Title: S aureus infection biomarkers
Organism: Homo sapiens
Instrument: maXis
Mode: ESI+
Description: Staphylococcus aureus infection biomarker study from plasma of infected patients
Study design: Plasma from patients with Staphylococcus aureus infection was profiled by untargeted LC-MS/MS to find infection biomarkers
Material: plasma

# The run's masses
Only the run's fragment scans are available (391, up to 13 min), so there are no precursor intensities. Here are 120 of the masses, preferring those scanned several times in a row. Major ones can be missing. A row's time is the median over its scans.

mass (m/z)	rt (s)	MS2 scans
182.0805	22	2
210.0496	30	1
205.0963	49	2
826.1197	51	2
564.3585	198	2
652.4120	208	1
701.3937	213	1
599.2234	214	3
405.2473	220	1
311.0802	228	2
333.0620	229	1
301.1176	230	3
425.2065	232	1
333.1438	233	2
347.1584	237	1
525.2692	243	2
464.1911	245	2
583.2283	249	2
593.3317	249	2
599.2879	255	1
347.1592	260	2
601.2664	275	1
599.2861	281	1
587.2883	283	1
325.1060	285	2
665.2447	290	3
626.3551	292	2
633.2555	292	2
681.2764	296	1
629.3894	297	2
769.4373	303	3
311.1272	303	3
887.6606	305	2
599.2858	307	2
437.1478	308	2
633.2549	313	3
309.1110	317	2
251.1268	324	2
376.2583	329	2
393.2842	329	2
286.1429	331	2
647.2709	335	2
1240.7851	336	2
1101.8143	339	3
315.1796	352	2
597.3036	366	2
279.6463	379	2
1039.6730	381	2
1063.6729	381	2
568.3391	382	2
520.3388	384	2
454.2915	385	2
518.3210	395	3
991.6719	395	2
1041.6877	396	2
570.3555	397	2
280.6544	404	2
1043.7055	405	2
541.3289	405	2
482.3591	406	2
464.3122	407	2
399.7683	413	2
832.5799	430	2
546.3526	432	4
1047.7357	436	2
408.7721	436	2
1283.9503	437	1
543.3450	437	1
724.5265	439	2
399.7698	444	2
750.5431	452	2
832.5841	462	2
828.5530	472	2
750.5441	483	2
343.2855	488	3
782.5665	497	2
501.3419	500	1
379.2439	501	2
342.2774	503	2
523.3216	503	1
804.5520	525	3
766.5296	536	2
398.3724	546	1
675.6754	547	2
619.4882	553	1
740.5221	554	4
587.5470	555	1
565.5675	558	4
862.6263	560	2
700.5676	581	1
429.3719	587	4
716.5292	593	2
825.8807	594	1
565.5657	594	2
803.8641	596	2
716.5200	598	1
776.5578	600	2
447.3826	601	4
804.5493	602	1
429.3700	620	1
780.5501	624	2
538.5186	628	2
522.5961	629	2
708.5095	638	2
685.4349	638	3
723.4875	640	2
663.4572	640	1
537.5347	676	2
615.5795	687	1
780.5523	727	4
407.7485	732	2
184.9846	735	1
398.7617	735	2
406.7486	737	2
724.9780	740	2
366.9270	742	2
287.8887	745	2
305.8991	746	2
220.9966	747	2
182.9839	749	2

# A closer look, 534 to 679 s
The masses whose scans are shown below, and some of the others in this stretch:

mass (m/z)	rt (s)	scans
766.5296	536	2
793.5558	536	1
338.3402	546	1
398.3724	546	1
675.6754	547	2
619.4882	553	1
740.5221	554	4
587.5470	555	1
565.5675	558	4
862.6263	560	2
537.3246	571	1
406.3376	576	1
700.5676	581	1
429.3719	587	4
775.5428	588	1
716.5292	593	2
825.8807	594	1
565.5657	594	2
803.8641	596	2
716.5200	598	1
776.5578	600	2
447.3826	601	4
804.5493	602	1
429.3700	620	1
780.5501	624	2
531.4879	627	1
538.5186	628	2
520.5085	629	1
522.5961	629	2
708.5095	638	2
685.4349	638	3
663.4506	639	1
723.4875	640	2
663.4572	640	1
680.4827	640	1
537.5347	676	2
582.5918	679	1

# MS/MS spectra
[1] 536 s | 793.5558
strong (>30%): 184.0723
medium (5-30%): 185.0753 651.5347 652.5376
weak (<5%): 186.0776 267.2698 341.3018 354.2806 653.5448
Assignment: The ion is C45H79NO8P+. Confidence 0.96. Likely class: Glycerophospholipids. The selected precursor is its M+1 isotope peak.

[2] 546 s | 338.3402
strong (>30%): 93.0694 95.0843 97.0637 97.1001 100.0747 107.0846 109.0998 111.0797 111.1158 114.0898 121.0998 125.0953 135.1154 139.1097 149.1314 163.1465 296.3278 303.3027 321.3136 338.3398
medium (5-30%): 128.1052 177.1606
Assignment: Best ion formula, uncertain: C22H44NO+. This scan alone may not settle the call. Confidence 0.88.
Peak formulas, by exact mass:
- 93.0694 C7H9+
- 95.0843 C7H11+
- 97.0637 C6H9O+
- 97.1001 C7H13+
- 100.0747 C5H10NO+
- 107.0846 C8H11+
- 109.0998 C8H13+
- 111.0797 C7H11O+
- 111.1158 C8H15+
- 114.0898 C6H12NO+
- 121.0998 C9H13+
- 125.0953 C8H13O+
- 128.1052 C7H14NO+
- 135.1154 C10H15+
- 149.1314 C11H17+
- 163.1465 C12H19+
- 296.3278 C20H42N+ (C2H2O lost)
- 303.3027 C22H39+ (H2O + NH3 lost)
- 321.3136 C22H41O+ (NH3 lost)
- 338.3398 C22H44NO+ (precursor)

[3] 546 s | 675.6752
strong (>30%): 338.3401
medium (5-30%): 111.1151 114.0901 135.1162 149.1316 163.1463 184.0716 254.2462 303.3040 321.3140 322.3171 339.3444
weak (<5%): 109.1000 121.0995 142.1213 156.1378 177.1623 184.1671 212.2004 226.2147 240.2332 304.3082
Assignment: Best ion formula, uncertain: C44H87N2O2+. Confidence 0.85.
Peak formulas, by exact mass:
- 109.1000 C8H13+
- 111.1151 C8H15+
- 114.0901 C6H12NO+
- 135.1162 C10H15+
- 142.1213 C8H16NO+
- 149.1316 C11H17+
- 163.1463 C12H19+
- 212.2004 C13H26NO+
- 226.2147 C14H28NO+
- 254.2462 C16H32NO+
- 303.3040 C22H39+
- 321.3140 C22H41O+
- 338.3401 C22H44NO+

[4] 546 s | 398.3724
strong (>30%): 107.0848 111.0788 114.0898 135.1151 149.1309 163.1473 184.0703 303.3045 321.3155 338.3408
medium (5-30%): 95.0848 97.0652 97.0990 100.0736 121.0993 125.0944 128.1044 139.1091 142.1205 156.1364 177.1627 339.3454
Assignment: By mass alone: 163.1473 C12H19+, 149.1309 C11H17+, 135.1151 C10H15+, 107.0848 C8H11+, 95.0848 C7H11+.

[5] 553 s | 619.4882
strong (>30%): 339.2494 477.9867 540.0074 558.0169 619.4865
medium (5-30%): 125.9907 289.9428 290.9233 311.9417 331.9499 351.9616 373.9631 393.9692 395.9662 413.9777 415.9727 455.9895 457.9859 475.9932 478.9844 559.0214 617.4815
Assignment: Best ion formula, uncertain: C36H68NaO6+. This ion alone may not settle the call. Much of the strong signal is not assigned to this ion.

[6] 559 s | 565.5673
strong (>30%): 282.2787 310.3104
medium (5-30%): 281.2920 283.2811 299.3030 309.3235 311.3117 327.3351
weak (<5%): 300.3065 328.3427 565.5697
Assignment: The ion is C36H73N2O2+. Confidence 1.00. Likely class: Fatty Acyls.
Peak formulas, by exact mass:
- 281.2920 C18H37N2+
- 282.2787 C18H36NO+
- 299.3030 C18H39N2O+
- 309.3235 C20H41N2+
- 327.3351 C20H43N2O+

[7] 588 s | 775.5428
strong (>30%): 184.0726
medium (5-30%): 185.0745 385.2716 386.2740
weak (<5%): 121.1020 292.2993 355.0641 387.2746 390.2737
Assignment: Best ion formula, uncertain: C45H77NO7P+. Confidence 0.86. Likely class: Glycerophospholipids. The selected precursor is its M+1 isotope peak.

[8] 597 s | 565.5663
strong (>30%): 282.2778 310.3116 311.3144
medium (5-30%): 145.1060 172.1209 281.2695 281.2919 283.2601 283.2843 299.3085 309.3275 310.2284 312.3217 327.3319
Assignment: The ion is C36H73N2O2+.

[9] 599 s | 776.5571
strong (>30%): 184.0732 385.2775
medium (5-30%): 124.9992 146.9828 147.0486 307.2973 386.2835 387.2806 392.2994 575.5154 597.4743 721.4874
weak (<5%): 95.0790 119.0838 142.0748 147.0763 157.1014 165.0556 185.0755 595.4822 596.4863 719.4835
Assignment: The ion is C45H79NO7P+. This scan alone may not settle the call.

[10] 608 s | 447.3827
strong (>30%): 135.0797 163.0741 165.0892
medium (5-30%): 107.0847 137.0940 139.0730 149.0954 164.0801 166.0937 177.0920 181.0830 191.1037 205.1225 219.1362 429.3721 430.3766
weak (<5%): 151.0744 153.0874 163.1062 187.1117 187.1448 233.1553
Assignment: Ion C29H51O3+, likely [M+H]+ of C29H50O3; structure open. Confidence 0.84. Likely class: Prenol lipids.
Chance of each structure for C29H50O3 [M+H]+:
- Tocopherylquinone, CC1=C(C)C(=O)C(CCC(C)(O)CCCC(C)CCCC(C)CCCC(C)C)=C(C)C1=O, p=50%
- CC1=C(C)C(=O)C2(CCC(C)CCCC(C)CCCC(C)CCCC(C)C)OC2(C)C1=O, p=6%
- CC1=C(C)C2=C(CCC(C)(CCCC(C)CCCC(C)CCCC(C)C)O2)C(C)(O)C1=O, p=6%
- Cc1c(O)c(C)c2c(c1CO)OC(C)(CCCC(C)CCCC(C)CCCC(C)C)CC2, p=5%
- CC1=C(C)C(C)(O)C(=O)C2=C1OC(C)(CCCC(C)CCCC(C)CCCC(C)C)CC2, p=4%
- none of these, p=29%
Peak formulas, by exact mass:
- 107.0847 C8H11+
- 135.0797 C9H11O+
- 149.0954 C10H13O+
- 151.0744 C9H11O2+
- 163.0741 C10H11O2+
- 165.0892 C10H13O2+
- 219.1362 C14H19O2+
- 429.3721 C29H49O2+ (H2O lost)

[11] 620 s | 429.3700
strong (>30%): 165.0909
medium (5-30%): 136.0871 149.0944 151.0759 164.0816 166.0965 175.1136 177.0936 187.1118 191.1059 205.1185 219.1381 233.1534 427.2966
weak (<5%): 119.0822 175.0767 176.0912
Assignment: The ion is C29H49O2+. This scan alone may not settle the call. Confidence 0.94.
Peak formulas, by exact mass:
- 149.0944 C10H13O+
- 164.0816 C10H12O2+•
- 165.0909 C10H13O2+
- 191.1059 C12H15O2+
- 233.1534 C15H21O2+

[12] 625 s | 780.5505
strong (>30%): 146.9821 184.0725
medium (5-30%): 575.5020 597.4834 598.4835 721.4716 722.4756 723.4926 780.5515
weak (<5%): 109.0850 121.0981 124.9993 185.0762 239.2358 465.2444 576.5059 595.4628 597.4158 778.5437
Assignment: Best ion formula, uncertain: C42H80NNaO8P+. Confidence 0.62. Likely class: Glycerophospholipids.
Peak formulas, by exact mass:
- 239.2358 C16H31O+
- 721.4716 C39H71NaO8P+ (C3H9N lost)
- 780.5515 C42H80NNaO8P+ (precursor)

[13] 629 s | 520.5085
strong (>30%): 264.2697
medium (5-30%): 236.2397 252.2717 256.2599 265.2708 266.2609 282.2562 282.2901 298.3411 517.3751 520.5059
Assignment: The ion is C34H66NO2+. This ion alone may not settle the call.

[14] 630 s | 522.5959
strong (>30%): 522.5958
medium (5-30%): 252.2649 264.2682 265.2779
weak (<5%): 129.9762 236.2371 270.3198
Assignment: The ion is C36H76N+. This scan alone may not settle the call.

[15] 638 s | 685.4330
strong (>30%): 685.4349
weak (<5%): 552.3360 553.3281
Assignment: Best ion formula, uncertain: C42H63NaO4P+. This ion alone may not settle the call.

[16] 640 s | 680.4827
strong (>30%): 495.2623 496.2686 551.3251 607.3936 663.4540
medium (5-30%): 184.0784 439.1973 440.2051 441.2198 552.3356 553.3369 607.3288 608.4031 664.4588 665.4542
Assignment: Likely Tris(2,4-di-tert-butylphenyl)phosphate, CC(C)(C)c1ccc(OP(=O)(Oc2ccc(C(C)(C)C)cc2C(C)(C)C)Oc2ccc(C(C)(C)C)cc2C(C)(C)C)c(C(C)(C)C)c1 (C42H63O4P, [M+NH4]+). Confidence 0.79. Likely class: Organic phosphoric acids and derivatives.
Chance of each structure for C42H63O4P [M+NH4]+:
- Tris(2,4-di-tert-butylphenyl)phosphate, CC(C)(C)c1ccc(OP(=O)(Oc2ccc(C(C)(C)C)cc2C(C)(C)C)Oc2ccc(C(C)(C)C)cc2C(C)(C)C)c(C(C)(C)C)c1, p=79%
- none of these, p=21%
Peak formulas, by exact mass:
- 495.2623 C30H40O4P+
- 551.3251 C34H48O4P+
- 552.3356 C34H49O4P+•

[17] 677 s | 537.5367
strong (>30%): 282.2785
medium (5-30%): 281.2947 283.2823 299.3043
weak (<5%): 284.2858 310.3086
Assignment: Tentatively N-[2-(hexadecanoylamino)ethyl]hexadecanamide, CCCCCCCCCCCCCCCC(=O)NCCNC(=O)CCCCCCCCCCCCCCC or a related isomer (C34H68N2O2, [M+H]+). Confidence 0.68. Likely class: Fatty Acyls.
Peak formulas, by exact mass:
- 281.2947 C18H37N2+
- 282.2785 C18H36NO+
- 299.3043 C18H39N2O+

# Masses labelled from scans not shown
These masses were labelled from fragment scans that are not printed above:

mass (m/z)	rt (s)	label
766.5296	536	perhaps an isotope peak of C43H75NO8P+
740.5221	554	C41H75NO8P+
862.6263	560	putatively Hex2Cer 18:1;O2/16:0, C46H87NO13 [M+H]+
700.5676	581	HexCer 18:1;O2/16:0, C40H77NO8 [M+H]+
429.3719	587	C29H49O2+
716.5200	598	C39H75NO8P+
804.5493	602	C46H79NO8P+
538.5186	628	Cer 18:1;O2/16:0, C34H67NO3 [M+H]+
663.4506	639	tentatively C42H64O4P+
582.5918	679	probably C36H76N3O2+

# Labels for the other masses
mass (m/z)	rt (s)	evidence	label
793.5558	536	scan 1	perhaps an isotope peak of C45H79NO8P+
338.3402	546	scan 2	tentatively C22H44NO+
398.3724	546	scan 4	no label
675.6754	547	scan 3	tentatively C44H87N2O2+
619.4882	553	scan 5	tentatively C36H68NaO6+ (the spectrum may be mixed)
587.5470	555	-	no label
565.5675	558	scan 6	C36H73N2O2+
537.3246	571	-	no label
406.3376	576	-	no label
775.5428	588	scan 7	perhaps an isotope peak of C45H77NO7P+
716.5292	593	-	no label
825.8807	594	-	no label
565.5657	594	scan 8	probably C36H73N2O2+
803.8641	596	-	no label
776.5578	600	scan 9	probably C45H79NO7P+
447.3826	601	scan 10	probably C29H50O3 [M+H]+
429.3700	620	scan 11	probably C29H49O2+
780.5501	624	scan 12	tentatively C42H80NNaO8P+
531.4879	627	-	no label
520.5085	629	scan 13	probably C34H66NO2+
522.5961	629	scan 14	probably C36H76N+
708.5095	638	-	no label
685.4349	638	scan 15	tentatively C42H63NaO4P+
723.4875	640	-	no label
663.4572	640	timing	probably [M+H]+ of the molecule that gives 680.4827 (likely Tris(2,4-di-tert-butylphenyl)phosphate), usually a lab contaminant
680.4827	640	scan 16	likely Tris(2,4-di-tert-butylphenyl)phosphate, C42H63O4P [M+NH4]+, usually a lab contaminant
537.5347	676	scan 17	tentatively N-[2-(hexadecanoylamino)ethyl]hexadecanamide or an isomer, C34H68N2O2 [M+H]+, usually a lab contaminant

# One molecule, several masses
- At 640 s, 2 masses probably come from one molecule, likely Tris(2,4-di-tert-butylphenyl)phosphate (C42H63O4P), usually a lab contaminant: 680.4827 [M+NH4]+ and 663.4572 [M+H]+.